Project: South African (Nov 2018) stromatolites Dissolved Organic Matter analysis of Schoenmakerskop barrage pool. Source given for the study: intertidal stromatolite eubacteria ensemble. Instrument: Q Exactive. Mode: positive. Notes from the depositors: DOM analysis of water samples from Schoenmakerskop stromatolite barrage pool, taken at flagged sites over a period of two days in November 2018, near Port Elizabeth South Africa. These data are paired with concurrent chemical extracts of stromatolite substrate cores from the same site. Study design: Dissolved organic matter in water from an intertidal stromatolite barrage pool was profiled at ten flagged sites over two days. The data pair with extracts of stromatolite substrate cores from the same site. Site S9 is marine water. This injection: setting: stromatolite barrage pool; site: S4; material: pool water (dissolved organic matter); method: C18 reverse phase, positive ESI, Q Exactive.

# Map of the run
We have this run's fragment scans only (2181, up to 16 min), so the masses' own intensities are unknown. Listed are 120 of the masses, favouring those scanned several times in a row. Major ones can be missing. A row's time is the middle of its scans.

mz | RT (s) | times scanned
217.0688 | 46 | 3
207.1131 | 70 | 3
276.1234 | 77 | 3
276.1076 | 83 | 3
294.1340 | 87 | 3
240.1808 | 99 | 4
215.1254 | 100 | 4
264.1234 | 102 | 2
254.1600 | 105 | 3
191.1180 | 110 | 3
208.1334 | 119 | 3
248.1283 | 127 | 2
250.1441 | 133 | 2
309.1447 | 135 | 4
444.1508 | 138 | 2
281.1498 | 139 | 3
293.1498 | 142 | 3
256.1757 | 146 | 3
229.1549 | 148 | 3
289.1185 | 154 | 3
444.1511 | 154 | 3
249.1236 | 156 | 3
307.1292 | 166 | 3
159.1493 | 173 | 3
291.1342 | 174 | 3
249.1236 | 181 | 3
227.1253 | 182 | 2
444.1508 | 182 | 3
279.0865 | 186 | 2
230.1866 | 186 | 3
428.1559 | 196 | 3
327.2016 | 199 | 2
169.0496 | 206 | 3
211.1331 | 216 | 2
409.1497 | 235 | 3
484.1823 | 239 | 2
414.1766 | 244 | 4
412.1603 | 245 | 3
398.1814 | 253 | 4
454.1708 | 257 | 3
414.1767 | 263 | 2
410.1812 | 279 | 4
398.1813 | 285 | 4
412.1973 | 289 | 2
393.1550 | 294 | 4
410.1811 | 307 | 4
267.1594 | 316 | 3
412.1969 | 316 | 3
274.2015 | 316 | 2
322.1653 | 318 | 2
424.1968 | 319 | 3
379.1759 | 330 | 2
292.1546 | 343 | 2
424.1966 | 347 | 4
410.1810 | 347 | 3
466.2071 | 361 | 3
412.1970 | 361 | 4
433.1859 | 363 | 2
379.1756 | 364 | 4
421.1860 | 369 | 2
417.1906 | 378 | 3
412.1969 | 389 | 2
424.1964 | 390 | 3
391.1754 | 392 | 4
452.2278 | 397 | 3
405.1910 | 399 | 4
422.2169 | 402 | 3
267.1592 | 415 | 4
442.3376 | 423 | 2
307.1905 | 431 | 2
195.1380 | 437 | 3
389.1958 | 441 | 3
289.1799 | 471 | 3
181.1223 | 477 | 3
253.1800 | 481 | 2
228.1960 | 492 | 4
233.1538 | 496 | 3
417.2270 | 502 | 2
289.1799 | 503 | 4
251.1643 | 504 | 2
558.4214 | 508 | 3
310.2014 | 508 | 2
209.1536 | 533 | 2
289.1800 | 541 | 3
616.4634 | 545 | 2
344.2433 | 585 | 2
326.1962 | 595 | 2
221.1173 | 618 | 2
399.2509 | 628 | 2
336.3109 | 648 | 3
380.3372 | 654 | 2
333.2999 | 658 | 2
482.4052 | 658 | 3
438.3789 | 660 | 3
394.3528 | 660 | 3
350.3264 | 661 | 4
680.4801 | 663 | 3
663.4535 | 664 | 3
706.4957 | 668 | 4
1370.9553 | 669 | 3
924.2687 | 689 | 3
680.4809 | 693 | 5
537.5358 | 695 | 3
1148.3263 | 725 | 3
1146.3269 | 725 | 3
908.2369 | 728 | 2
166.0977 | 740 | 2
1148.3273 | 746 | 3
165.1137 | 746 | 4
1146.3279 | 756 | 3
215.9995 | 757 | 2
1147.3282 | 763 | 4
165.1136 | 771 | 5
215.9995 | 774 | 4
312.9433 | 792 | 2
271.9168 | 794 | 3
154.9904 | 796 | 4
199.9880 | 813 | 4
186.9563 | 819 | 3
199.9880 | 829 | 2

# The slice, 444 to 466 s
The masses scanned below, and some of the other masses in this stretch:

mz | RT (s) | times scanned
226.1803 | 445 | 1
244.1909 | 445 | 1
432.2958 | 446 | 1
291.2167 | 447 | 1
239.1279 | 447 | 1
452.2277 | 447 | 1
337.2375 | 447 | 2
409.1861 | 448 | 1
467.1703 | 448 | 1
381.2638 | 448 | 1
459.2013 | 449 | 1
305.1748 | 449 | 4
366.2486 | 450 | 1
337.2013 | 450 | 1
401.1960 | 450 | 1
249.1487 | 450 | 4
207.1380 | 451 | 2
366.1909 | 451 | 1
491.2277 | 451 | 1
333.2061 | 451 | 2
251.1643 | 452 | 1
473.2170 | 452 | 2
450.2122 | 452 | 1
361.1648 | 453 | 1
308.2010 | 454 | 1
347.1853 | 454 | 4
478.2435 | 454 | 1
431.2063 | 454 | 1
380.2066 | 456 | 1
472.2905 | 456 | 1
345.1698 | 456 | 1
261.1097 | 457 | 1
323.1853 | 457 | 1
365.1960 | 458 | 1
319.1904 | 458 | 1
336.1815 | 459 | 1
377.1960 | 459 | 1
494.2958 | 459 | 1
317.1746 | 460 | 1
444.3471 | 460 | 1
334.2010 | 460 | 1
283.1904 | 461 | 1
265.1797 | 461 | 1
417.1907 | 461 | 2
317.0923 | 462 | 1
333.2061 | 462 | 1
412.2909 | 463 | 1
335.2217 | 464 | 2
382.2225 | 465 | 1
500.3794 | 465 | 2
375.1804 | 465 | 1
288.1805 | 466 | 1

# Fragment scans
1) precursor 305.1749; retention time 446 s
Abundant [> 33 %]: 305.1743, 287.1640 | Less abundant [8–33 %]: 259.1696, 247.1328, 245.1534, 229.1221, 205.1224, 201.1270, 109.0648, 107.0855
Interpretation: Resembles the [M+H]+ spectrum of parthenolide (C=C1C(=O)OC2C1CCC(C)=CCCC1(C)OC21, m/z 249.1485); the precursor differs by +C3H4O. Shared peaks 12, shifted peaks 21. So [M+H]+ of C18H24O4. Treat the relationship as a lead only.
Peak formulas, by exact mass:
- 107.0855 C8H11+
- 109.0648 C7H9O+
- 201.1270 C14H17O+
- 229.1221 C15H17O2+ (C3H8O2 lost)
- 245.1534 C16H21O2+ (C2H4O2 lost)
- 247.1328 C15H19O3+ (C3H6O lost)
- 259.1696 C17H23O2+ (CH2O2 lost)
- 287.1640 C18H23O3+ (H2O lost)
- 305.1743 C18H25O4+ (precursor)

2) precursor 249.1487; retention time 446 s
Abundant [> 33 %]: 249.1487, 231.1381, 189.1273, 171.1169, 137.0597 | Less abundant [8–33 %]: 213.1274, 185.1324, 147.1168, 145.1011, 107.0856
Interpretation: Ion C15H21O3+, likely [M+H]+ of C15H20O3; structure open. Confidence 0.79.
Peak formulas, by exact mass:
- 107.0856 C8H11+
- 137.0597 C8H9O2+
- 145.1011 C11H13+
- 147.1168 C11H15+
- 171.1169 C13H15+ (C2H6O3 lost)
- 185.1324 C14H17+ (CH2O2 + H2O lost)
- 189.1273 C13H17O+ (C2H4O2 lost)
- 213.1274 C15H17O+ (2 H2O lost)
- 231.1381 C15H19O2+ (H2O lost)
- 249.1487 C15H21O3+ (precursor)

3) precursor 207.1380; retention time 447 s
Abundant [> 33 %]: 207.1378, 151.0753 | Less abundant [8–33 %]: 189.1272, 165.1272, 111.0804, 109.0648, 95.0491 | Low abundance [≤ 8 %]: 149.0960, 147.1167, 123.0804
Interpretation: Ion formula C13H19O2+; adduct and structure open. Confidence 1.00.
Peak formulas, by exact mass:
- 95.0491 C6H7O+
- 109.0648 C7H9O+ (C6H10O lost)
- 111.0804 C7H11O+ (C6H8O lost)
- 123.0804 C8H11O+ (C5H8O lost)
- 147.1167 C11H15+ (C2H4O2 lost)
- 149.0960 C10H13O+ (C3H6O lost)
- 151.0753 C9H11O2+ (C4H8 lost)
- 165.1272 C11H17O+ (C2H2O lost)
- 189.1272 C13H17O+ (H2O lost)
- 207.1378 C13H19O2+ (precursor)

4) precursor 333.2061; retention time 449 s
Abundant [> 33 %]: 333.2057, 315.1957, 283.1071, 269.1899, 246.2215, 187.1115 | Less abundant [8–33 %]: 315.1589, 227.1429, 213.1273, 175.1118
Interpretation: Ion C20H29O4+, likely [M+H]+ of C20H28O4; structure open. Confidence 0.91.
Peak formulas, by exact mass:
- 175.1118 C12H15O+
- 187.1115 C13H15O+
- 213.1273 C15H17O+
- 227.1429 C16H19O+
- 269.1899 C19H25O+ (CH2O2 + H2O lost)
- 315.1957 C20H27O3+ (H2O lost)
- 333.2057 C20H29O4+ (precursor)
Possible structures for C20H28O4 [M+H]+ (probability):
- CC(C)(O)c1cc(O)c2c(c1)CCC1C(C)(C(=O)O)CCCC21C, p=0.07
- CC(C)(O)c1ccc2c(c1)C(O)CC1C(C)(C(=O)O)CCCC21C, p=0.06
- something else, p=0.87

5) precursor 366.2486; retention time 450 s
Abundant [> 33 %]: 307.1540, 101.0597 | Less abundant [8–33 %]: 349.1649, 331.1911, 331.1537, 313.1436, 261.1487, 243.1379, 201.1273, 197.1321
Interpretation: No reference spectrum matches. No formula scored well. Low-mass fragments fit 101.0597 C5H9O2+.

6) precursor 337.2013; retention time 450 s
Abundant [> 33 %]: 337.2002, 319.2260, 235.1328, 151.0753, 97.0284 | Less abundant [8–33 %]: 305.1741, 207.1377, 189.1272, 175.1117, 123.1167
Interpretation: Ion formula C19H29O5+; adduct and structure open. Confidence 0.98.
Peak formulas, by exact mass:
- 97.0284 C5H5O2+
- 123.1167 C9H15+
- 151.0753 C9H11O2+
- 175.1117 C12H15O+
- 189.1272 C13H17O+
- 207.1377 C13H19O2+
- 235.1328 C14H19O3+
- 305.1741 C18H25O4+ (CH4O lost)
- 337.2002 C19H29O5+ (precursor)

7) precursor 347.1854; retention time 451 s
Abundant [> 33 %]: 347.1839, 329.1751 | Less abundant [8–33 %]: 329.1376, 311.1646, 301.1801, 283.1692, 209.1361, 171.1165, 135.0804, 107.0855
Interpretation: Ion formula C20H27O5+; adduct and structure open. Confidence 1.00.
Peak formulas, by exact mass:
- 107.0855 C8H11+
- 171.1165 C13H15+
- 283.1692 C19H23O2+ (CH2O2 + H2O lost)
- 301.1801 C19H25O3+ (CH2O2 lost)
- 311.1646 C20H23O3+ (2 H2O lost)
- 329.1751 C20H25O4+ (H2O lost)
- 347.1839 C20H27O5+ (precursor)

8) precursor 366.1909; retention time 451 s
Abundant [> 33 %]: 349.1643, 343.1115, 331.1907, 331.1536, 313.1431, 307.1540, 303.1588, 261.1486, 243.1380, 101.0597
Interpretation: Ion C19H28NO6+, likely [M+NH4]+ of C19H24O6; structure open. Confidence 0.97.
Peak formulas, by exact mass:
- 101.0597 C5H9O2+
- 243.1380 C16H19O2+
- 261.1486 C16H21O3+
- 303.1588 C18H23O4+ (CH5NO2 lost)
- 307.1540 C17H23O5+ (C2H5NO lost)
- 313.1431 C19H21O4+ (2 H2O + NH3 lost)
- 331.1536 C19H23O5+ (H2O + NH3 lost)
- 349.1643 C19H25O6+ (NH3 lost)

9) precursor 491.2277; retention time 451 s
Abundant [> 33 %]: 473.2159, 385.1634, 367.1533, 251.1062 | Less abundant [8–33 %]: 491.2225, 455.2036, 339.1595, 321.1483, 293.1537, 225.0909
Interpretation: Ion formula C26H35O9+; adduct and structure open. Confidence 0.96.
Peak formulas, by exact mass:
- 225.0909 C15H13O2+
- 251.1062 C17H15O2+
- 293.1537 C20H21O2+
- 339.1595 C21H23O4+
- 385.1634 C22H25O6+
- 473.2159 C26H33O8+ (H2O lost)
- 491.2225 C26H35O9+ (precursor)

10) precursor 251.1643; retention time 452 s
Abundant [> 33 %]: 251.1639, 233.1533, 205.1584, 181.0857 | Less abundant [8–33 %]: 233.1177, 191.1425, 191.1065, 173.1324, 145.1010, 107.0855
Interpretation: Ion C15H23O3+, likely [M+H]+ of C15H22O3; structure open. Confidence 0.85.
Peak formulas, by exact mass:
- 107.0855 C8H11+
- 145.1010 C11H13+
- 173.1324 C13H17+ (C2H6O3 lost)
- 181.0857 C10H13O3+ (C5H10 lost)
- 191.1065 C12H15O2+ (C3H8O lost)
- 191.1425 C13H19O+ (C2H4O2 lost)
- 205.1584 C14H21O+ (CH2O2 lost)
- 233.1533 C15H21O2+ (H2O lost)
- 251.1639 C15H23O3+ (precursor)

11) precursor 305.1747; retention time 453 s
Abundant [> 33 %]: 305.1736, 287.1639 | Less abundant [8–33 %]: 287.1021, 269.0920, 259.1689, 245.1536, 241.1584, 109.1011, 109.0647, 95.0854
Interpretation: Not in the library, but it fragments like parthenolide (C=C1C(=O)OC2C1CCC(C)=CCCC1(C)OC21) offset by +56.0262 = +C3H4O. (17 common, 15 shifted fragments) That gives C18H24O4 ([M+H]+). The link is tentative.
Peak formulas, by exact mass:
- 95.0854 C7H11+
- 109.0647 C7H9O+
- 109.1011 C8H13+
- 241.1584 C17H21O+ (CH2O2 + H2O lost)
- 245.1536 C16H21O2+ (C2H4O2 lost)
- 259.1689 C17H23O2+ (CH2O2 lost)
- 287.1639 C18H23O3+ (H2O lost)
- 305.1736 C18H25O4+ (precursor)

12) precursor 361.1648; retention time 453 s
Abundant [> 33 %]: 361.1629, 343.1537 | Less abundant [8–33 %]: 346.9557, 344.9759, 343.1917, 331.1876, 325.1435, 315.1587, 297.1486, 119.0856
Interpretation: Ion C20H25O6+, likely [M+H]+ of C20H24O6; structure open. Confidence 0.74.
Peak formulas, by exact mass:
- 119.0856 C9H11+
- 297.1486 C19H21O3+ (CH2O2 + H2O lost)
- 315.1587 C19H23O4+ (CH2O2 lost)
- 325.1435 C20H21O4+ (2 H2O lost)
- 343.1537 C20H23O5+ (H2O lost)
- 361.1629 C20H25O6+ (precursor)

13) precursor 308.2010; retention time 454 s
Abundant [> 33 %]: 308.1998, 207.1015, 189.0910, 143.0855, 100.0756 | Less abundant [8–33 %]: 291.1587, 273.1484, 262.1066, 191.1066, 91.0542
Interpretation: Ion formula probably C21H26NO+. Another ion of the same compound would help confirm this. Confidence 0.58.
Peak formulas, by exact mass:
- 91.0542 C7H7+
- 100.0756 C5H10NO+
- 143.0855 C11H11+
- 308.1998 C21H26NO+ (precursor)

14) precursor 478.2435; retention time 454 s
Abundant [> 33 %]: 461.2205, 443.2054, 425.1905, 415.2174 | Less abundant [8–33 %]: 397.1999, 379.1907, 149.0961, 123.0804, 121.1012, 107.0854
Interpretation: Ion C25H36NO8+, likely [M+NH4]+ of C25H32O8; structure open. Confidence 0.94.
Peak formulas, by exact mass:
- 107.0854 C8H11+
- 123.0804 C8H11O+
- 149.0961 C10H13O+
- 379.1907 C24H27O4+
- 397.1999 C24H29O5+
- 443.2054 C25H31O7+ (H2O + NH3 lost)

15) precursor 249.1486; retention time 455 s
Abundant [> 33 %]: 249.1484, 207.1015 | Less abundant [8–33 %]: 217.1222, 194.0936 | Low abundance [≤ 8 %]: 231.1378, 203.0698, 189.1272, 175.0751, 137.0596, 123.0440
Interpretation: Ion formula C15H21O3+; adduct and structure open. Confidence 1.00.
Peak formulas, by exact mass:
- 123.0440 C7H7O2+
- 137.0596 C8H9O2+
- 175.0751 C11H11O2+ (C4H10O lost)
- 189.1272 C13H17O+ (C2H4O2 lost)
- 194.0936 C11H14O3+•
- 207.1015 C12H15O3+ (C3H6 lost)
- 217.1222 C14H17O2+ (CH4O lost)
- 231.1378 C15H19O2+ (H2O lost)
- 249.1484 C15H21O3+ (precursor)

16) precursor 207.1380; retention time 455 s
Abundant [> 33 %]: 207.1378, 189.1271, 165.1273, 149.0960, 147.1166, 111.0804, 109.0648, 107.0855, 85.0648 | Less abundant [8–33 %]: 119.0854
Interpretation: Ion formula C13H19O2+; adduct and structure open. Confidence 1.00.
Peak formulas, by exact mass:
- 85.0648 C5H9O+
- 107.0855 C8H11+
- 109.0648 C7H9O+ (C6H10O lost)
- 111.0804 C7H11O+ (C6H8O lost)
- 119.0854 C9H11+ (C4H8O2 lost)
- 147.1166 C11H15+ (C2H4O2 lost)
- 149.0960 C10H13O+ (C3H6O lost)
- 165.1273 C11H17O+ (C2H2O lost)
- 189.1271 C13H17O+ (H2O lost)
- 207.1378 C13H19O2+ (precursor)
Possible structures for C13H18O2 [M+H]+ (probability):
- 4-Oxo-b-ionone, CC(=O)C=CC1=C(C)C(=O)CCC1(C)C, p=0.11
- 3,5,5-trimethyl-4-[(E)-3-oxobut-1-enyl]cyclohex-2-en-1-one, CC(=O)C=CC1C(C)=CC(=O)CC1(C)C, p=0.06
- something else, p=0.83

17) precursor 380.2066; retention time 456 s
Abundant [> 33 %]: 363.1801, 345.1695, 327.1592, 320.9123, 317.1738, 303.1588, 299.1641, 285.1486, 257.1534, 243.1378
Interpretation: Ion C20H30NO6+, likely [M+NH4]+ of C20H26O6; structure open. Confidence 0.99.
Peak formulas, by exact mass:
- 243.1378 C16H19O2+
- 257.1534 C17H21O2+
- 285.1486 C18H21O3+
- 299.1641 C19H23O3+
- 303.1588 C18H23O4+ (C2H7NO2 lost)
- 317.1738 C19H25O4+ (CH5NO2 lost)
- 327.1592 C20H23O4+ (2 H2O + NH3 lost)
- 345.1695 C20H25O5+ (H2O + NH3 lost)
- 363.1801 C20H27O6+ (NH3 lost)

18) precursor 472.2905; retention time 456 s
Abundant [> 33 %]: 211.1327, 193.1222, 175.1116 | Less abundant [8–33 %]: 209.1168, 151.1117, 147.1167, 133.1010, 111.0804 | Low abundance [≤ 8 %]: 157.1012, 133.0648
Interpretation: Ion C24H42NO8+, likely [M+NH4]+ of C24H38O8; structure open. Confidence 0.98.
Peak formulas, by exact mass:
- 111.0804 C7H11O+
- 133.0648 C9H9O+
- 147.1167 C11H15+
- 151.1117 C10H15O+
- 157.1012 C12H13+
- 175.1116 C12H15O+
- 193.1222 C12H17O2+
- 209.1168 C12H17O3+
- 211.1327 C12H19O3+

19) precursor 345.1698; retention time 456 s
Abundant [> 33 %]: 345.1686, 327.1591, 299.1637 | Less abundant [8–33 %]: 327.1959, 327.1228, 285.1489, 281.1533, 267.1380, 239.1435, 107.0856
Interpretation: Elutes with scan 17, and the two masses fit one molecule, C20H26O6, as [M+NH4]+ there and [M+H-H2O]+ here. So this ion is probably C20H25O5+.
Peak formulas, by exact mass:
- 107.0856 C8H11+
- 239.1435 C17H19O+
- 267.1380 C18H19O2+ (C2H6O3 lost)
- 281.1533 C19H21O2+ (CH2O2 + H2O lost)
- 285.1489 C18H21O3+ (C2H4O2 lost)
- 299.1637 C19H23O3+ (CH2O2 lost)
- 327.1591 C20H23O4+ (H2O lost)
- 345.1686 C20H25O5+ (precursor)

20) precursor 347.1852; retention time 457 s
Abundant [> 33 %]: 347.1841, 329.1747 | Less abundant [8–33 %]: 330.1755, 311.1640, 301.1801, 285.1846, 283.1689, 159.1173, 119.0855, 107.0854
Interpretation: Ion formula C20H27O5+; adduct and structure open. Confidence 1.00.
Peak formulas, by exact mass:
- 107.0854 C8H11+
- 119.0855 C9H11+
- 159.1173 C12H15+
- 283.1689 C19H23O2+ (CH2O2 + H2O lost)
- 285.1846 C19H25O2+ (CH2O3 lost)
- 301.1801 C19H25O3+ (CH2O2 lost)
- 311.1640 C20H23O3+ (2 H2O lost)
- 329.1747 C20H25O4+ (H2O lost)
- 347.1841 C20H27O5+ (precursor)

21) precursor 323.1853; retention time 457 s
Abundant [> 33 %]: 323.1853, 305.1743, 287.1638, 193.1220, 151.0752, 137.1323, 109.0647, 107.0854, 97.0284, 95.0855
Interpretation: Ion formula C18H27O5+; adduct and structure open. Confidence 1.00.
Peak formulas, by exact mass:
- 95.0855 C7H11+
- 97.0284 C5H5O2+
- 107.0854 C8H11+
- 109.0647 C7H9O+
- 137.1323 C10H17+
- 151.0752 C9H11O2+
- 193.1220 C12H17O2+
- 287.1638 C18H23O3+ (2 H2O lost)
- 305.1743 C18H25O4+ (H2O lost)
- 323.1853 C18H27O5+ (precursor)

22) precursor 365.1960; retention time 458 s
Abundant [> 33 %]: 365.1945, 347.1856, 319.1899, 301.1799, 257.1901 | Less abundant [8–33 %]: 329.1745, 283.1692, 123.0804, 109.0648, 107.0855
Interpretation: Ion C20H29O6+, likely [M+H]+ of C20H28O6; structure open. Confidence 0.95.
Peak formulas, by exact mass:
- 107.0855 C8H11+
- 109.0648 C7H9O+
- 123.0804 C8H11O+
- 257.1901 C18H25O+
- 283.1692 C19H23O2+
- 301.1799 C19H25O3+ (CH2O2 + H2O lost)
- 319.1899 C19H27O4+ (CH2O2 lost)
- 329.1745 C20H25O4+ (2 H2O lost)
- 347.1856 C20H27O5+ (H2O lost)
- 365.1945 C20H29O6+ (precursor)

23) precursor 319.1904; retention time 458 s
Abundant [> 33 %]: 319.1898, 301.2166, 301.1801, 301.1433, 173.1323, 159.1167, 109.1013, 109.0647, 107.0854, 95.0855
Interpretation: Ion formula C19H27O4+; adduct and structure open. Confidence 0.99.
Peak formulas, by exact mass:
- 95.0855 C7H11+
- 107.0854 C8H11+
- 109.0647 C7H9O+
- 109.1013 C8H13+
- 159.1167 C12H15+
- 173.1323 C13H17+
- 301.1801 C19H25O3+ (H2O lost)
- 319.1898 C19H27O4+ (precursor)

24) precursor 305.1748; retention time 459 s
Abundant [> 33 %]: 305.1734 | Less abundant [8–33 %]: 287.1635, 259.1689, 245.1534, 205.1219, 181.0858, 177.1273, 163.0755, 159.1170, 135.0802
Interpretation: Ion formula C18H25O4+; adduct and structure open. Confidence 1.00.
Peak formulas, by exact mass:
- 159.1170 C12H15+
- 163.0755 C10H11O2+
- 177.1273 C12H17O+
- 181.0858 C10H13O3+
- 205.1219 C13H17O2+
- 245.1534 C16H21O2+ (C2H4O2 lost)
- 259.1689 C17H23O2+ (CH2O2 lost)
- 287.1635 C18H23O3+ (H2O lost)
- 305.1734 C18H25O4+ (precursor)

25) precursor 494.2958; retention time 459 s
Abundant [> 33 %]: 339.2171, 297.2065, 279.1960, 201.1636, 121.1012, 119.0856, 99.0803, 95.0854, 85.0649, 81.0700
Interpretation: Ion C23H44NO10+, likely [M+NH4]+ of C23H40O10; structure open. Confidence 0.93.
Peak formulas, by exact mass:
- 81.0700 C6H9+
- 85.0649 C5H9O+
- 95.0854 C7H11+
- 99.0803 C6H11O+
- 119.0856 C9H11+
- 201.1636 C15H21+
- 297.2065 C17H29O4+

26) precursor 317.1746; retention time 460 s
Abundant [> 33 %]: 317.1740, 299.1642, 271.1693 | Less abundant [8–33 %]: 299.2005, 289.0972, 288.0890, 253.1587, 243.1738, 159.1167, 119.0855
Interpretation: Ion formula C19H25O4+; adduct and structure open. Confidence 1.00.
Peak formulas, by exact mass:
- 119.0855 C9H11+
- 159.1167 C12H15+
- 243.1738 C17H23O+ (C2H2O3 lost)
- 253.1587 C18H21O+ (CH2O2 + H2O lost)
- 271.1693 C18H23O2+ (CH2O2 lost)
- 299.1642 C19H23O3+ (H2O lost)
- 317.1740 C19H25O4+ (precursor)

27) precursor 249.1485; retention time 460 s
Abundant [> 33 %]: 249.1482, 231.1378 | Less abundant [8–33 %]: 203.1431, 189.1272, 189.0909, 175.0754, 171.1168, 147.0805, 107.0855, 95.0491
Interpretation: Ion C15H21O3+, likely [M+H]+ of C15H20O3; structure open. Confidence 0.81. Likely class: Prenol lipids.
Peak formulas, by exact mass:
- 95.0491 C6H7O+
- 107.0855 C8H11+
- 147.0805 C10H11O+
- 171.1168 C13H15+ (C2H6O3 lost)
- 175.0754 C11H11O2+ (C4H10O lost)
- 189.0909 C12H13O2+ (C3H8O lost)
- 189.1272 C13H17O+ (C2H4O2 lost)
- 203.1431 C14H19O+ (CH2O2 lost)
- 231.1378 C15H19O2+ (H2O lost)
- 249.1482 C15H21O3+ (precursor)

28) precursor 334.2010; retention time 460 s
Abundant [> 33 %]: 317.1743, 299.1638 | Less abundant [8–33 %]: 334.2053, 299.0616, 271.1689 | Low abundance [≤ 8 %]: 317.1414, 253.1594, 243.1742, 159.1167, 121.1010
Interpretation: Ion C19H28NO4+, likely [M+NH4]+ of C19H24O4; structure open. Confidence 0.96.
Peak formulas, by exact mass:
- 159.1167 C12H15+
- 243.1742 C17H23O+ (C2H5NO3 lost)
- 253.1594 C18H21O+
- 271.1689 C18H23O2+ (CH5NO2 lost)
- 299.1638 C19H23O3+ (H2O + NH3 lost)
- 317.1743 C19H25O4+ (NH3 lost)

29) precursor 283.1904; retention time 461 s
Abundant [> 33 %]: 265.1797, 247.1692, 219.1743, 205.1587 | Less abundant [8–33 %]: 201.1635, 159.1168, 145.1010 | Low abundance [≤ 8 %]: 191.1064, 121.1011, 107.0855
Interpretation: Ion C16H27O4+, likely [M+H]+ of C16H26O4; structure open. Confidence 0.98.
Peak formulas, by exact mass:
- 107.0855 C8H11+
- 145.1010 C11H13+
- 201.1635 C15H21+
- 205.1587 C14H21O+ (C2H6O3 lost)
- 219.1743 C15H23O+ (CH2O2 + H2O lost)
- 247.1692 C16H23O2+ (2 H2O lost)
- 265.1797 C16H25O3+ (H2O lost)

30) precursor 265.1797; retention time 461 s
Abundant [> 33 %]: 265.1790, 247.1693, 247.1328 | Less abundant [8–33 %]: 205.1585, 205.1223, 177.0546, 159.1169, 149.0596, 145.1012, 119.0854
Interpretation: Appears at about the same time as scan 29, and together they fit one molecule, C16H26O4, as [M+H]+ there and [M+H-H2O]+ here. That would make the ion C16H25O3+.
Peak formulas, by exact mass:
- 119.0854 C9H11+
- 145.1012 C11H13+
- 149.0596 C9H9O2+
- 159.1169 C12H15+
- 205.1223 C13H17O2+ (C3H8O lost)
- 205.1585 C14H21O+ (C2H4O2 lost)
- 247.1693 C16H23O2+ (H2O lost)
- 265.1790 C16H25O3+ (precursor)

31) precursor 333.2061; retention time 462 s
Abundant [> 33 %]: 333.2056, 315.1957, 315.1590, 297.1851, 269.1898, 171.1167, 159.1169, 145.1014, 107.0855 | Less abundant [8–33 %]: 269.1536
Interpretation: Ion formula C20H29O4+; adduct and structure open. Confidence 1.00.
Peak formulas, by exact mass:
- 107.0855 C8H11+
- 145.1014 C11H13+
- 159.1169 C12H15+
- 171.1167 C13H15+
- 269.1536 C18H21O2+
- 269.1898 C19H25O+ (CH2O2 + H2O lost)
- 297.1851 C20H25O2+ (2 H2O lost)
- 315.1957 C20H27O3+ (H2O lost)
- 333.2056 C20H29O4+ (precursor)

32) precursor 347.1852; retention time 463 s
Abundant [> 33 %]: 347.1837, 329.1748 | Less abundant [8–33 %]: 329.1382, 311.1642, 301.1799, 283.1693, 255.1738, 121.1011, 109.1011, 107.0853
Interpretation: Ion formula C20H27O5+; adduct and structure open. Confidence 1.00.
Peak formulas, by exact mass:
- 107.0853 C8H11+
- 109.1011 C8H13+
- 255.1738 C18H23O+ (C2H4O4 lost)
- 283.1693 C19H23O2+ (CH2O2 + H2O lost)
- 301.1799 C19H25O3+ (CH2O2 lost)
- 311.1642 C20H23O3+ (2 H2O lost)
- 329.1748 C20H25O4+ (H2O lost)
- 347.1837 C20H27O5+ (precursor)

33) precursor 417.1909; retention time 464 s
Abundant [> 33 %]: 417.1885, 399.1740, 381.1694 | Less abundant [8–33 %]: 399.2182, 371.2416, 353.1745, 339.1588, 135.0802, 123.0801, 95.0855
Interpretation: Ion formula C23H29O7+; adduct and structure open. Confidence 0.99.
Peak formulas, by exact mass:
- 95.0855 C7H11+
- 123.0801 C8H11O+
- 339.1588 C21H23O4+ (C2H6O3 lost)
- 353.1745 C22H25O4+ (CH2O2 + H2O lost)
- 381.1694 C23H25O5+ (2 H2O lost)
- 417.1885 C23H29O7+ (precursor)

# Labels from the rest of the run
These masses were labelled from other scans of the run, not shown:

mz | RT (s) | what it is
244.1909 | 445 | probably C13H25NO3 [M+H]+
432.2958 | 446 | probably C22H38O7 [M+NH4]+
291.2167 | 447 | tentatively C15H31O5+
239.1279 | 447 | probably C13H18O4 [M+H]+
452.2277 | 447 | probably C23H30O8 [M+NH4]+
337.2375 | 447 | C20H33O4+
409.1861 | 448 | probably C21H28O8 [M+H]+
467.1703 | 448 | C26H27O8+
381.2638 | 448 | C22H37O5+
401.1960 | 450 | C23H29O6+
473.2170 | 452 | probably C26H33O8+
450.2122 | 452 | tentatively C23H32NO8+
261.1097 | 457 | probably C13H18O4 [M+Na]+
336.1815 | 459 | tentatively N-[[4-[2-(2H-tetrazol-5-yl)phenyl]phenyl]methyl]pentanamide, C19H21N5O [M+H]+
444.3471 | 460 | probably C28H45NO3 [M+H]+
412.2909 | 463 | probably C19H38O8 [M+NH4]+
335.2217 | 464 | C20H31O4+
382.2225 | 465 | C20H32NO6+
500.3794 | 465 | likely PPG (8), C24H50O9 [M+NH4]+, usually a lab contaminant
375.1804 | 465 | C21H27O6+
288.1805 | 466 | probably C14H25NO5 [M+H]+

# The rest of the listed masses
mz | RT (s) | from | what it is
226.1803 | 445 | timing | probably [M+H-H2O]+ of the molecule that gives 244.1909 (C13H25NO3)
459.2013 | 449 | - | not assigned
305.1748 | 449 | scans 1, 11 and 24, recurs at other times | probably C18H24O4 [M+H]+ (perhaps background, or a peak's tail)
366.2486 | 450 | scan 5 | not assigned
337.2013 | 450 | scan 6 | C19H29O5+
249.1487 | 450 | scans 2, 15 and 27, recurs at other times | probably C15H20O3 [M+H]+ (perhaps background, or a peak's tail)
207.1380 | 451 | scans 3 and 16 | C13H19O2+
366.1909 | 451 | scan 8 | probably C19H24O6 [M+NH4]+
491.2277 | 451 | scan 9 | C26H35O9+
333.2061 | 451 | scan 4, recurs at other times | probably C20H28O4 [M+H]+ (perhaps background, or a peak's tail)
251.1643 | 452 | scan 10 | probably C15H22O3 [M+H]+
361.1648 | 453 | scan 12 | probably C20H24O6 [M+H]+
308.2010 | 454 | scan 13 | tentatively C21H26NO+
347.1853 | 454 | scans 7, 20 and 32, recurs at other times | C20H27O5+ (perhaps background, or a peak's tail)
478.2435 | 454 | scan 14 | probably C25H32O8 [M+NH4]+
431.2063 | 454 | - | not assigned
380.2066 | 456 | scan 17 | probably C20H26O6 [M+NH4]+
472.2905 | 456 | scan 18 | probably C24H38O8 [M+NH4]+
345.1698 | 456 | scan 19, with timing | probably [M+H-H2O]+ of the molecule that gives 380.2066 (C20H26O6)
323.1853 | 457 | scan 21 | C18H27O5+
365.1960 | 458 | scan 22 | probably C20H28O6 [M+H]+
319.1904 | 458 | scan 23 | C19H27O4+
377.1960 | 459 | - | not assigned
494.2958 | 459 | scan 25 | probably C23H40O10 [M+NH4]+
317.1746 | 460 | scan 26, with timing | probably [M+H]+ of the molecule that gives 334.2010 (C19H24O4)
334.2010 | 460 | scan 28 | probably C19H24O4 [M+NH4]+
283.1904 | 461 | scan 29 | probably C16H26O4 [M+H]+
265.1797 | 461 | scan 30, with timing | probably [M+H-H2O]+ of the molecule that gives 283.1904 (C16H26O4)
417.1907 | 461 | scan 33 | C23H29O7+
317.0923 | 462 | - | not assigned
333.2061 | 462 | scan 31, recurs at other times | C20H29O4+ (perhaps background, or a peak's tail)

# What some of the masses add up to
- At 445 s, 2 masses probably come from one molecule, C13H25NO3: 244.1909 [M+H]+ and 226.1803 [M+H-H2O]+.
- At 456 s, 2 masses probably come from one molecule, C20H26O6: 380.2066 [M+NH4]+ and 345.1698 [M+H-H2O]+.
- At 460 s, 2 masses probably come from one molecule, C19H24O4: 334.2010 [M+NH4]+ and 317.1746 [M+H]+.
- At 461 s, 2 masses probably come from one molecule, C16H26O4: 283.1904 [M+H]+ and 265.1797 [M+H-H2O]+.